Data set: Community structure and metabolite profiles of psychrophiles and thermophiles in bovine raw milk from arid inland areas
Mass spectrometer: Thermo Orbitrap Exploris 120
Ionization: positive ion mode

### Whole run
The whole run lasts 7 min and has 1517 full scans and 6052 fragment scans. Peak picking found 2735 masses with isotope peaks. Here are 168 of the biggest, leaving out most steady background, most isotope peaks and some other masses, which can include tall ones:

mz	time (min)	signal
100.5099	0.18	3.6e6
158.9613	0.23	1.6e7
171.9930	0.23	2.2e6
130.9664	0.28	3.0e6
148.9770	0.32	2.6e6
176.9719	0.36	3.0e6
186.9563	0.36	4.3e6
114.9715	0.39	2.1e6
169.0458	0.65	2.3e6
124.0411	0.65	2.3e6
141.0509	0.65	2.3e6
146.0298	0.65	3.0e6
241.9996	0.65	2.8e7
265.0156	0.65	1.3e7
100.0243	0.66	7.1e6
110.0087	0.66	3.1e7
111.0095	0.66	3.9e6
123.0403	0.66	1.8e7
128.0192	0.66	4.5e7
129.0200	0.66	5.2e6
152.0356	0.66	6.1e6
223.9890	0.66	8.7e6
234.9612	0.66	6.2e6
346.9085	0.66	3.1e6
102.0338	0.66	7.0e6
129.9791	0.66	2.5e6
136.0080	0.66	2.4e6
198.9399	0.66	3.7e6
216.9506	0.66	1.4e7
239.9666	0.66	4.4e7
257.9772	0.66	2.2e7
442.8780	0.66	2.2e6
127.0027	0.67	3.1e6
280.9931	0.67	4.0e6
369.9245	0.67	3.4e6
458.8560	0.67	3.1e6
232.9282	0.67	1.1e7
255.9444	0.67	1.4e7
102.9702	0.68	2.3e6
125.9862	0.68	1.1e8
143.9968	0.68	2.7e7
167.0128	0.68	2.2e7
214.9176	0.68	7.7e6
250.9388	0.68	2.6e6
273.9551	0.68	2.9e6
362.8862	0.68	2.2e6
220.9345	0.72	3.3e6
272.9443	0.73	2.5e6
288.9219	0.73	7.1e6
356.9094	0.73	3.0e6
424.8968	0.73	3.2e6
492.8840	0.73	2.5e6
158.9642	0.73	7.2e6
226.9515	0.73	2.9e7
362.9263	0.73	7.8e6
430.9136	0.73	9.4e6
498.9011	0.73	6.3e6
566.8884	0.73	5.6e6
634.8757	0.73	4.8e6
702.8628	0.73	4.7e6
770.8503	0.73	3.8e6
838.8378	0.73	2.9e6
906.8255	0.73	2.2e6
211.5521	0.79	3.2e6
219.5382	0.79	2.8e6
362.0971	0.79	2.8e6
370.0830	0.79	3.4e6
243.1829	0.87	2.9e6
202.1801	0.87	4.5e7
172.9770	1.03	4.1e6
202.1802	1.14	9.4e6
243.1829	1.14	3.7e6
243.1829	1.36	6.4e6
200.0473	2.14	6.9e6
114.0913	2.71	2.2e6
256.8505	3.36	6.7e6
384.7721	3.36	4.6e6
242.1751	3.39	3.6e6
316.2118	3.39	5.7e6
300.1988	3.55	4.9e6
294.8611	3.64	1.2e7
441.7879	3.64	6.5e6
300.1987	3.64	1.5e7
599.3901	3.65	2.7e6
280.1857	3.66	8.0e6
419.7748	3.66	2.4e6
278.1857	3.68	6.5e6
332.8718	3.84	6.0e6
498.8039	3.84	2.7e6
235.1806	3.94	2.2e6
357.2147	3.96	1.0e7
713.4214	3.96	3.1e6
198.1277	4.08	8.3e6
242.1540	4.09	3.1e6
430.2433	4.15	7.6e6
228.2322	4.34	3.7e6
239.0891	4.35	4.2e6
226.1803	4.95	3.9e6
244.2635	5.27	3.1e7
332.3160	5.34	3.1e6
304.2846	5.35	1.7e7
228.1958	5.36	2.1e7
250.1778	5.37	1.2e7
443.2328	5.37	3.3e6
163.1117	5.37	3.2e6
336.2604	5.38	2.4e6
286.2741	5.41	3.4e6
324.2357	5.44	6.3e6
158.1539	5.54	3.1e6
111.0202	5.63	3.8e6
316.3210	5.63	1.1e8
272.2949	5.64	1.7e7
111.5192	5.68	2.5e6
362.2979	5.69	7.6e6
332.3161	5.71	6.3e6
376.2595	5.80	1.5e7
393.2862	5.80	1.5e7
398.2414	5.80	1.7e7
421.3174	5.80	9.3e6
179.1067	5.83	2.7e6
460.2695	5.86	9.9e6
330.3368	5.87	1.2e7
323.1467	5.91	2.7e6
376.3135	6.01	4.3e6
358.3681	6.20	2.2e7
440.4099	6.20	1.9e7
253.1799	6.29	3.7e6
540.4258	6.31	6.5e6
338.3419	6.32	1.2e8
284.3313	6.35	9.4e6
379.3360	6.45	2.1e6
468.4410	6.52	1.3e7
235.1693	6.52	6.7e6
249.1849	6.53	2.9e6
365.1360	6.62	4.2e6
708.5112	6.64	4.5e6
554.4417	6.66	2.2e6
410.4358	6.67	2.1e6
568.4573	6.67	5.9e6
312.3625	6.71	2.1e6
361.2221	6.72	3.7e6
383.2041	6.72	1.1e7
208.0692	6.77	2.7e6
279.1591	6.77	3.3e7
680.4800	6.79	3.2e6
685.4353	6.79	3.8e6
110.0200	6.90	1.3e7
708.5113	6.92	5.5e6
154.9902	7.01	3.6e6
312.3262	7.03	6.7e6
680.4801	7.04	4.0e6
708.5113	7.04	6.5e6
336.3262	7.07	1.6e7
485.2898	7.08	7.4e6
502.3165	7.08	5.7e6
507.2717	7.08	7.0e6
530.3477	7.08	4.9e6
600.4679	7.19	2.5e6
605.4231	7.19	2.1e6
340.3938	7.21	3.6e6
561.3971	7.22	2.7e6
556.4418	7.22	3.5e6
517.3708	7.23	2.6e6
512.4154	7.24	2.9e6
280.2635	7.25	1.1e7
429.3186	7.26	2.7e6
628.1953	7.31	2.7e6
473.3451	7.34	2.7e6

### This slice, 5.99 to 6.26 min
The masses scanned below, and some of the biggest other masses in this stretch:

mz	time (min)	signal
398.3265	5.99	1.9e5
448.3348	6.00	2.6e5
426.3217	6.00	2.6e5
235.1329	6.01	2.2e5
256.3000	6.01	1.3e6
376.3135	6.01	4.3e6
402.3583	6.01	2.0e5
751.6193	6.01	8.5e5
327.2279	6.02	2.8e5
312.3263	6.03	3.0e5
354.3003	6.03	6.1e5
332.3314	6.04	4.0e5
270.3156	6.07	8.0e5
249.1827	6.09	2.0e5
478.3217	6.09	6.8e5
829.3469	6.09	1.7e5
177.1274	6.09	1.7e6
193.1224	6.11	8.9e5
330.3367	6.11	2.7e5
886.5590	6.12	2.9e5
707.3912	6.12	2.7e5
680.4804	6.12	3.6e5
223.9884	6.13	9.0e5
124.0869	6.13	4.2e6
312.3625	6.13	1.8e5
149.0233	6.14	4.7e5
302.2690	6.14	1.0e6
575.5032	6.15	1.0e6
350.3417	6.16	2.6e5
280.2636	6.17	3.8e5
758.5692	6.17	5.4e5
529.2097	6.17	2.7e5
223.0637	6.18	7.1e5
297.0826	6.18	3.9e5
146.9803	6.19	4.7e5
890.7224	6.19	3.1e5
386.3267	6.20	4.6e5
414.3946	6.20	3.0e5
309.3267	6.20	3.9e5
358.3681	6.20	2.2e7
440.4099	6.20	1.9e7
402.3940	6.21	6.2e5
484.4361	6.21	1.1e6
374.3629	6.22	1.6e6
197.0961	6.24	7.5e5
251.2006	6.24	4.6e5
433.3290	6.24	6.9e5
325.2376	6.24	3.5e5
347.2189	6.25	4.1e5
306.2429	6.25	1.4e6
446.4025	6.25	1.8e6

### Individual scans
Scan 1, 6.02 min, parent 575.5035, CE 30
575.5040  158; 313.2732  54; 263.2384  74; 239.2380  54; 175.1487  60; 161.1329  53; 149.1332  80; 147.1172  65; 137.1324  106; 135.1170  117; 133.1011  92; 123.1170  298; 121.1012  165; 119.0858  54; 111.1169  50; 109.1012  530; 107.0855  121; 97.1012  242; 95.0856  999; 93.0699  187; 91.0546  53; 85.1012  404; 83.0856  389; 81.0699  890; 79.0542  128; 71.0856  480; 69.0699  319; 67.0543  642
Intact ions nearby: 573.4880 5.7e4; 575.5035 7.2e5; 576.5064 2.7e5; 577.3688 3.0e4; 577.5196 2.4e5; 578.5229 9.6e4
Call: Composition C37H67O4+; not identified further. Estimated probability 1.00.
Fragment ions:
- 67.0543 = C5H7+
- 69.0699 = C5H9+
- 71.0856 = C5H11+
- 79.0542 = C6H7+
- 81.0699 = C6H9+
- 83.0856 = C6H11+
- 85.1012 = C6H13+
- 91.0546 = C7H7+
- 93.0699 = C7H9+
- 95.0856 = C7H11+
- 97.1012 = C7H13+
- 107.0855 = C8H11+
- 109.1012 = C8H13+
- 111.1169 = C8H15+
- 119.0858 = C9H11+
- 121.1012 = C9H13+
- 123.1170 = C9H15+
- 133.1011 = C10H13+
- 135.1170 = C10H15+
- 137.1324 = C10H17+
- 147.1172 = C11H15+
- 149.1332 = C11H17+
- 161.1329 = C12H17+
- 175.1487 = C13H19+
- 313.2732 = C19H37O3+
- 575.5040 = C37H67O4+ precursor

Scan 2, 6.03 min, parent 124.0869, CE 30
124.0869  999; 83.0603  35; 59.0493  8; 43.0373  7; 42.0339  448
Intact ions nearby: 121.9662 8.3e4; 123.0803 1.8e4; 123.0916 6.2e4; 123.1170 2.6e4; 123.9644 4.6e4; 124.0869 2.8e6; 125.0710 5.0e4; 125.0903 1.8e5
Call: Likely formula C6H9N3 ([M+H]+, ion C6H10N3+). Estimated probability 0.92.
Ranked candidates for C6H9N3 [M+H]+:
- 2,4,6-trimethyl-1,3,5-triazine, Cc1nc(C)nc(C)n1, p=0.43
- 3,3'-Iminobispropanenitrile, N#CCCNCCC#N, p=0.10
- 2,5-dimethylpyrimidin-4-amine, Cc1ncc(C)c(N)n1, p=0.03
- none of these, p=0.44
Fragment ions:
- 42.0339 = C2H4N+
- 83.0603 = C4H7N2+
- 124.0869 = C6H10N3+ precursor

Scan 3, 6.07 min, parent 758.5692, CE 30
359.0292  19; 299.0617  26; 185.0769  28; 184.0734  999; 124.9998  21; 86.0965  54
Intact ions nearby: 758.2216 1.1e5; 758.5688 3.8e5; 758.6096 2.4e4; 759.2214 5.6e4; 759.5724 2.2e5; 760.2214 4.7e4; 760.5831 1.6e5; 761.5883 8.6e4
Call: phosphatidylcholine; PC 34:2; C42H80NO8P; [M+H]+. Sum composition; the individual chains are not resolved.
Fragment ions:
- 86.0965 = C5H12N+
- 184.0734 = C5H15NO4P+

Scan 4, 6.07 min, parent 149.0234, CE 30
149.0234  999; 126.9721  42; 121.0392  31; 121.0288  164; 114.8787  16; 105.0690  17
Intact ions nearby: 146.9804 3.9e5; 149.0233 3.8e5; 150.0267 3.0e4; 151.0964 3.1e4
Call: Composition C8H5O3+; not identified further. May be an in-source fragment. Estimated probability 0.99.
Fragment ions:
- 121.0288 = C7H5O2+
- 149.0234 = C8H5O3+ precursor

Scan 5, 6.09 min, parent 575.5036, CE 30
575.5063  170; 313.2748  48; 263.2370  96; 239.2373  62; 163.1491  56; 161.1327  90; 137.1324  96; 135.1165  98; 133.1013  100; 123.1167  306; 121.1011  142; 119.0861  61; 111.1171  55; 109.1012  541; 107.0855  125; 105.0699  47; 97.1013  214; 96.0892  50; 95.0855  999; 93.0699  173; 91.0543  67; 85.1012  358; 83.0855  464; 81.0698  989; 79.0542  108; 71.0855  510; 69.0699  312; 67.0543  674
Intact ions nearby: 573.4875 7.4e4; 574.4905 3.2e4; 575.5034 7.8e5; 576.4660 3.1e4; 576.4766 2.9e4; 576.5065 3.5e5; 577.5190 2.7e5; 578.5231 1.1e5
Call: Composition C37H67O4+; not identified further. Estimated probability 1.00. Class: Glycerolipids.
Fragment ions:
- 67.0543 = C5H7+
- 69.0699 = C5H9+
- 71.0855 = C5H11+
- 79.0542 = C6H7+
- 81.0698 = C6H9+
- 83.0855 = C6H11+
- 85.1012 = C6H13+
- 91.0543 = C7H7+
- 93.0699 = C7H9+
- 95.0855 = C7H11+
- 97.1013 = C7H13+
- 105.0699 = C8H9+
- 107.0855 = C8H11+
- 109.1012 = C8H13+
- 111.1171 = C8H15+
- 119.0861 = C9H11+
- 121.1011 = C9H13+
- 123.1167 = C9H15+
- 133.1013 = C10H13+
- 135.1165 = C10H15+
- 137.1324 = C10H17+
- 161.1327 = C12H17+
- 163.1491 = C12H19+
- 239.2373 = C16H31O+
- 263.2370 = C18H31O+
- 313.2748 = C19H37O3+
- 575.5063 = C37H67O4+ precursor

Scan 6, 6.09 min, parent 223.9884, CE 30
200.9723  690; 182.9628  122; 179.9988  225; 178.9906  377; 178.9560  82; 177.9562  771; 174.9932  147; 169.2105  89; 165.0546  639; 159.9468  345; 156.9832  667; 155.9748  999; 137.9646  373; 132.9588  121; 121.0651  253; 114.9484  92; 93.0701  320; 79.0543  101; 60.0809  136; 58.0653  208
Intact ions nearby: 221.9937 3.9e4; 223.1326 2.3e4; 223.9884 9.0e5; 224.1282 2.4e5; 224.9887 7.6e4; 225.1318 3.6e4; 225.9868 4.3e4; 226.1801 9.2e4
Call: Reads as inorganic or metal-containing ion. Estimated probability 0.80.

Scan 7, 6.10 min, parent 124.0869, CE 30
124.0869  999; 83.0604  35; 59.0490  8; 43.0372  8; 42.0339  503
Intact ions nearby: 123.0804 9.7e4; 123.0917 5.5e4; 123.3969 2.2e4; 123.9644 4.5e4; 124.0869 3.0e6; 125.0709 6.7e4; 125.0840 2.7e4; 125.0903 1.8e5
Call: Likely formula C6H9N3 ([M+H]+, ion C6H10N3+). Estimated probability 0.92.
Ranked candidates for C6H9N3 [M+H]+:
- 2,4,6-trimethyl-1,3,5-triazine, Cc1nc(C)nc(C)n1, p=0.43
- 3,3'-Iminobispropanenitrile, N#CCCNCCC#N, p=0.10
- 2,5-dimethylpyrimidin-4-amine, Cc1ncc(C)c(N)n1, p=0.03
- none of these, p=0.44
Fragment ions:
- 42.0339 = C2H4N+
- 83.0604 = C4H7N2+
- 124.0869 = C6H10N3+ precursor

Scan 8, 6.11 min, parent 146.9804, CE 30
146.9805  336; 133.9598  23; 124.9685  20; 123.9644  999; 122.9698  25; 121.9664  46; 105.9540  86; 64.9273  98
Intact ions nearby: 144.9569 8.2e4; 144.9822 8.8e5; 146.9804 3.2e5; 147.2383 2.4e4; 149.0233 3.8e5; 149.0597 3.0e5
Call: Likely magnesium adduct ion: MgC2H4N2O2Cl+. Estimated probability 0.69.

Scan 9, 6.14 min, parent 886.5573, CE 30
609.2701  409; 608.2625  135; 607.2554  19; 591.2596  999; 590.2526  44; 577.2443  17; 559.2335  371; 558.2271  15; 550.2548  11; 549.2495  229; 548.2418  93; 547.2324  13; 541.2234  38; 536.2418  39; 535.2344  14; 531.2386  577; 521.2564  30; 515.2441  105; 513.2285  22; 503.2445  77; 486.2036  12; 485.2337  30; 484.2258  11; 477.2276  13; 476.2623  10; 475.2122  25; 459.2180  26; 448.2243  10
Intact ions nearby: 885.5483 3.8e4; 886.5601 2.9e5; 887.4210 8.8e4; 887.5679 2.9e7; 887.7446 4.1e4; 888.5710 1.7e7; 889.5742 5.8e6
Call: Tentatively Pheophytin-b, C=Cc1c(C)c2cc3nc(c4c5[nH]c(cc6nc(cc1[nH]2)C(C=O)=C6CC)c(C)c5C(=O)C4C(=O)OC)C(CCC(=O)OCC=C(C)CCCC(C)CCCC(C)CCCC(C)C)C3C or a related isomer (C55H72N4O6, [M+H]+). Estimated probability 0.58. Class: Tetrapyrroles and derivatives. The selected precursor is its M+1 isotope peak.

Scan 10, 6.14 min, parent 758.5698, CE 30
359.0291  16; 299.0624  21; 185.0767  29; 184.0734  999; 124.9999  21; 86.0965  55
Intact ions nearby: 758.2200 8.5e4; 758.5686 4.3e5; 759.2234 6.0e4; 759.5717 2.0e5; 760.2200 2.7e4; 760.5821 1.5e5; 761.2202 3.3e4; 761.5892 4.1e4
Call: [M+H]+ of PC 34:2, C42H80NO8P (rule-based lipid annotation).
Fragment ions:
- 86.0965 = C5H12N+
- 184.0734 = C5H15NO4P+

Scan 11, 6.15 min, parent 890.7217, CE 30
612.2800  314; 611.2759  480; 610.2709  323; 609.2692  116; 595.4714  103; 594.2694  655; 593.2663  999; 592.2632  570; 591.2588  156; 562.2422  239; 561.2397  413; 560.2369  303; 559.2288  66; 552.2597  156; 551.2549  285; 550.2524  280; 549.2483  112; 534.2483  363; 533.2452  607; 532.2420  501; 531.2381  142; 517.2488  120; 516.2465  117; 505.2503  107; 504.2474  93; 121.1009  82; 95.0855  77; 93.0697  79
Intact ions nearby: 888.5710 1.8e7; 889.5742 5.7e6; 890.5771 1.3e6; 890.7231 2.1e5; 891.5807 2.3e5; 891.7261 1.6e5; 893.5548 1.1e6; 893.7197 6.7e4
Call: By mass alone: 121.1009 C9H13+, 95.0855 C7H11+, 93.0697 C7H9+. The spectrum may be mixed.

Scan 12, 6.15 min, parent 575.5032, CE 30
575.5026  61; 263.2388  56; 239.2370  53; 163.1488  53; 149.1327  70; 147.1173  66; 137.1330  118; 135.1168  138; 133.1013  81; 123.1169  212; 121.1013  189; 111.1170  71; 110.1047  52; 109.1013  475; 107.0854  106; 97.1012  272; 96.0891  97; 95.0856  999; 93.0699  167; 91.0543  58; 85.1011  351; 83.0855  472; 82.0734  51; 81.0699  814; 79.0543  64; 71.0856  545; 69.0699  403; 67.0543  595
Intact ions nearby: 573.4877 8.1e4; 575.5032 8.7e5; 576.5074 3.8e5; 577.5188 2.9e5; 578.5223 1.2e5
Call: Composition C37H67O4+; not identified further. Estimated probability 1.00. Class: Glycerolipids.
Fragment ions:
- 67.0543 = C5H7+
- 69.0699 = C5H9+
- 71.0856 = C5H11+
- 79.0543 = C6H7+
- 81.0699 = C6H9+
- 83.0855 = C6H11+
- 85.1011 = C6H13+
- 91.0543 = C7H7+
- 93.0699 = C7H9+
- 95.0856 = C7H11+
- 97.1012 = C7H13+
- 107.0854 = C8H11+
- 109.1013 = C8H13+
- 111.1170 = C8H15+
- 121.1013 = C9H13+
- 123.1169 = C9H15+
- 133.1013 = C10H13+
- 135.1168 = C10H15+
- 137.1330 = C10H17+
- 147.1173 = C11H15+
- 149.1327 = C11H17+
- 163.1488 = C12H19+
- 239.2370 = C16H31O+
- 575.5026 = C37H67O4+ precursor

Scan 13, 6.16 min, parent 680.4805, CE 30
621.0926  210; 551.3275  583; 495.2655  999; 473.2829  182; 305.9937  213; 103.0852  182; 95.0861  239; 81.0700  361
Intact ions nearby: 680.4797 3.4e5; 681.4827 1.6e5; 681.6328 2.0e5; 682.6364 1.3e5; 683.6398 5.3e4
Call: [M+NH4]+ of C42H63O4P; best candidate, uncertain: Tris(2,4-di-tert-butylphenyl)phosphate, CC(C)(C)c1ccc(OP(=O)(Oc2ccc(C(C)(C)C)cc2C(C)(C)C)Oc2ccc(C(C)(C)C)cc2C(C)(C)C)c(C(C)(C)C)c1. Estimated probability 0.57.
Ranked candidates for C42H63O4P [M+NH4]+:
- Tris(2,4-di-tert-butylphenyl)phosphate, CC(C)(C)c1ccc(OP(=O)(Oc2ccc(C(C)(C)C)cc2C(C)(C)C)Oc2ccc(C(C)(C)C)cc2C(C)(C)C)c(C(C)(C)C)c1, p=0.57
- none of these, p=0.43
Fragment ions:
- 81.0700 = C6H9+
- 95.0861 = C7H11+
- 473.2829 = C28H42O4P+
- 495.2655 = C30H40O4P+
- 551.3275 = C34H48O4P+

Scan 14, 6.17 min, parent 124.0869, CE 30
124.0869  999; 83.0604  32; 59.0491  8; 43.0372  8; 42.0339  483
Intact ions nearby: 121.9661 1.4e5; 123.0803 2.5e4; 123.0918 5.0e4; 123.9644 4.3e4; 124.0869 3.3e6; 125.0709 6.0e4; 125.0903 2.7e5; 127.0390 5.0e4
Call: Likely formula C6H9N3 ([M+H]+, ion C6H10N3+). Estimated probability 0.92.
Ranked candidates for C6H9N3 [M+H]+:
- 2,4,6-trimethyl-1,3,5-triazine, Cc1nc(C)nc(C)n1, p=0.43
- 3,3'-Iminobispropanenitrile, N#CCCNCCC#N, p=0.10
- 2,5-dimethylpyrimidin-4-amine, Cc1ncc(C)c(N)n1, p=0.03
- none of these, p=0.44
Fragment ions:
- 42.0339 = C2H4N+
- 83.0604 = C4H7N2+
- 124.0869 = C6H10N3+ precursor

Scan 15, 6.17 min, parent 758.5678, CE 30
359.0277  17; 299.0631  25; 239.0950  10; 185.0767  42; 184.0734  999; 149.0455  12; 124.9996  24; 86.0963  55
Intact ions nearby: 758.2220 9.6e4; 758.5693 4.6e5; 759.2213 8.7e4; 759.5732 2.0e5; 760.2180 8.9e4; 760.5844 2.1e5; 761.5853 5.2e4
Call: PC 34:2, C42H80NO8P, [M+H]+; phosphatidylcholine by its class-specific fragments. Only the total of carbons and double bonds is known.
Fragment ions:
- 86.0963 = C5H12N+
- 184.0734 = C5H15NO4P+

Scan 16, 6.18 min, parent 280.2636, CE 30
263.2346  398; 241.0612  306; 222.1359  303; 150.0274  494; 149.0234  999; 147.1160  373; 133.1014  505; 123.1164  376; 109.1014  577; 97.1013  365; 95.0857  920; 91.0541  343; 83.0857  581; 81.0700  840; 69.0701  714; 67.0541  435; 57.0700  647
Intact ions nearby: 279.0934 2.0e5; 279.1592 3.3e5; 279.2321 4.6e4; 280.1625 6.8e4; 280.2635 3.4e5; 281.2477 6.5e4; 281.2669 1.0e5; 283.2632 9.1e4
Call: Composition C18H34NO+; not identified further. Estimated probability 0.96.
Fragment ions:
- 57.0700 = C4H9+
- 67.0541 = C5H7+
- 69.0701 = C5H9+
- 81.0700 = C6H9+
- 83.0857 = C6H11+
- 91.0541 = C7H7+
- 95.0857 = C7H11+
- 97.1013 = C7H13+
- 109.1014 = C8H13+
- 123.1164 = C9H15+
- 133.1014 = C10H13+
- 147.1160 = C11H15+

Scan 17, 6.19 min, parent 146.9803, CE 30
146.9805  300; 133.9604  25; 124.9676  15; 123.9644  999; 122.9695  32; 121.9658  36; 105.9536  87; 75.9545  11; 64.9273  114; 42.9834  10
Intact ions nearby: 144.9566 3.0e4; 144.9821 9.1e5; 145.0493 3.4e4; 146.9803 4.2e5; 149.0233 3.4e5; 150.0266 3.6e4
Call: Likely magnesium adduct ion: MgC2H4N2O2Cl+. Estimated probability 0.69.

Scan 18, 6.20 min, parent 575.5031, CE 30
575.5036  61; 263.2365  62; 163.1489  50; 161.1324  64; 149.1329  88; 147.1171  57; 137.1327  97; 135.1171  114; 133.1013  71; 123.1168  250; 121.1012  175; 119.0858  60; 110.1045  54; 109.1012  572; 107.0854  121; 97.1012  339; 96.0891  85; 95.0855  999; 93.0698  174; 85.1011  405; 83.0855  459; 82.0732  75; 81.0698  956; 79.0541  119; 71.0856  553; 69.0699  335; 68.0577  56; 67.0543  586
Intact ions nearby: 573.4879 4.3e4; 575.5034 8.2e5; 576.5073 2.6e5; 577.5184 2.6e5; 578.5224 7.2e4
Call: Composition C37H67O4+; not identified further. Estimated probability 1.00. Class: Glycerolipids.
Fragment ions:
- 67.0543 = C5H7+
- 69.0699 = C5H9+
- 71.0856 = C5H11+
- 79.0541 = C6H7+
- 81.0698 = C6H9+
- 83.0855 = C6H11+
- 85.1011 = C6H13+
- 93.0698 = C7H9+
- 95.0855 = C7H11+
- 97.1012 = C7H13+
- 107.0854 = C8H11+
- 109.1012 = C8H13+
- 119.0858 = C9H11+
- 121.1012 = C9H13+
- 123.1168 = C9H15+
- 133.1013 = C10H13+
- 135.1171 = C10H15+
- 137.1327 = C10H17+
- 147.1171 = C11H15+
- 149.1329 = C11H17+
- 161.1324 = C12H17+
- 163.1489 = C12H19+
- 263.2365 = C18H31O+
- 575.5036 = C37H67O4+ precursor

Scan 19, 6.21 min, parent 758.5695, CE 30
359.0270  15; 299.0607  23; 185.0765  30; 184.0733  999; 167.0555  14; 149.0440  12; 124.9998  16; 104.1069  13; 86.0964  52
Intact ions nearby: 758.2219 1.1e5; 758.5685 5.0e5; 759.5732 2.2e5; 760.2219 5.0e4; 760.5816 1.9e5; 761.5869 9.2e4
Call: Lipid: PC 34:2 (C42H80NO8P, [M+H]+). Sum composition; the individual chains are not resolved.
Fragment ions:
- 86.0964 = C5H12N+
- 184.0733 = C5H15NO4P+

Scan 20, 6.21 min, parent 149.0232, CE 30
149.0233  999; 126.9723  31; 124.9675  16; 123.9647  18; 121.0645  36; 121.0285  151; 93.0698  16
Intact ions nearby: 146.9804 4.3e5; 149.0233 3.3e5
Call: Tentative composition C8H5O3+. Estimated probability 0.89.
Fragment ions:
- 121.0285 = C7H5O2+
- 149.0233 = C8H5O3+ precursor

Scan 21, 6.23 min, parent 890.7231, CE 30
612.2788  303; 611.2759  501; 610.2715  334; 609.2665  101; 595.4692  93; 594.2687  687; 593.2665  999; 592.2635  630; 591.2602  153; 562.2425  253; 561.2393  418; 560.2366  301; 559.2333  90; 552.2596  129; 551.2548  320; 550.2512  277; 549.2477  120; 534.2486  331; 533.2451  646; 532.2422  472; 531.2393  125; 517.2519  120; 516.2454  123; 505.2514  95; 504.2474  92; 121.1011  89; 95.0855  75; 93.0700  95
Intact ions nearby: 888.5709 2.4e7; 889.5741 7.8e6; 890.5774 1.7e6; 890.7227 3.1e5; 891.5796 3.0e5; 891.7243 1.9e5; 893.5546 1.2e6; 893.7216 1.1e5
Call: By mass alone: 121.1011 C9H13+, 95.0855 C7H11+, 93.0700 C7H9+. The spectrum may be mixed.

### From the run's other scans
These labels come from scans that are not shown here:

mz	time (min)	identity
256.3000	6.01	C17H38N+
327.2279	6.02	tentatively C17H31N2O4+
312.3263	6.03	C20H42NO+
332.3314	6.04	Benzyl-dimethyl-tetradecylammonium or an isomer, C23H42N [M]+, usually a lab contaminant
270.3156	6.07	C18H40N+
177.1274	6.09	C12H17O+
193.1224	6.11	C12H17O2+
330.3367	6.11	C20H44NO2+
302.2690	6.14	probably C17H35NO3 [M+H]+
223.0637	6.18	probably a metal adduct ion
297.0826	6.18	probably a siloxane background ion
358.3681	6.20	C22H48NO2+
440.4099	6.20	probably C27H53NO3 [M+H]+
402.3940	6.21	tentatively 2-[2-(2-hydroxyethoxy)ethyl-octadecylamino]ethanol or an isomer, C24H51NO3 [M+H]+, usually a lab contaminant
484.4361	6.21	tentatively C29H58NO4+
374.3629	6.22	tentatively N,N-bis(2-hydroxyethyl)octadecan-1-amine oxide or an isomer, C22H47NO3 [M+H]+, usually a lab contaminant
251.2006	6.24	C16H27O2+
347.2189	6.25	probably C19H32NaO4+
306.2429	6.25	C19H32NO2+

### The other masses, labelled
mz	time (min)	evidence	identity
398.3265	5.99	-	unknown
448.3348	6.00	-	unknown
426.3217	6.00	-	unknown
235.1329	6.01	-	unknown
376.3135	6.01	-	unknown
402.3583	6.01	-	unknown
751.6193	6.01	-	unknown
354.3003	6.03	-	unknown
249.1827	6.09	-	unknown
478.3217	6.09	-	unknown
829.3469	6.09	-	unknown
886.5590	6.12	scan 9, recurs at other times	perhaps an isotope peak of C55H73N4O6+ (perhaps background, or a peak's tail)
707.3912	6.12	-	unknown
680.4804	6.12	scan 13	tentatively Tris(2,4-di-tert-butylphenyl)phosphate, C42H63O4P [M+NH4]+, usually a lab contaminant
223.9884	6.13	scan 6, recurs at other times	probably an inorganic or metal-containing ion (perhaps background, or a peak's tail)
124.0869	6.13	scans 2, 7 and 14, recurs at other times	probably C6H9N3 [M+H]+ (perhaps background, or a peak's tail)
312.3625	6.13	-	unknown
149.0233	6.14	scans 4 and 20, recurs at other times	C8H5O3+ (perhaps background, or a peak's tail)
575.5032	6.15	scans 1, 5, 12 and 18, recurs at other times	C37H67O4+ (perhaps background, or a peak's tail)
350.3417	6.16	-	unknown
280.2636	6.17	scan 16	C18H34NO+
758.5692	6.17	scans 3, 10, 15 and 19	PC 34:2, C42H80NO8P [M+H]+
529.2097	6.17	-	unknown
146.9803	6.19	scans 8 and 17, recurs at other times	probably a magnesium adduct ion (perhaps background, or a peak's tail)
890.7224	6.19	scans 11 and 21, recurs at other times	unknown (perhaps background, or a peak's tail)
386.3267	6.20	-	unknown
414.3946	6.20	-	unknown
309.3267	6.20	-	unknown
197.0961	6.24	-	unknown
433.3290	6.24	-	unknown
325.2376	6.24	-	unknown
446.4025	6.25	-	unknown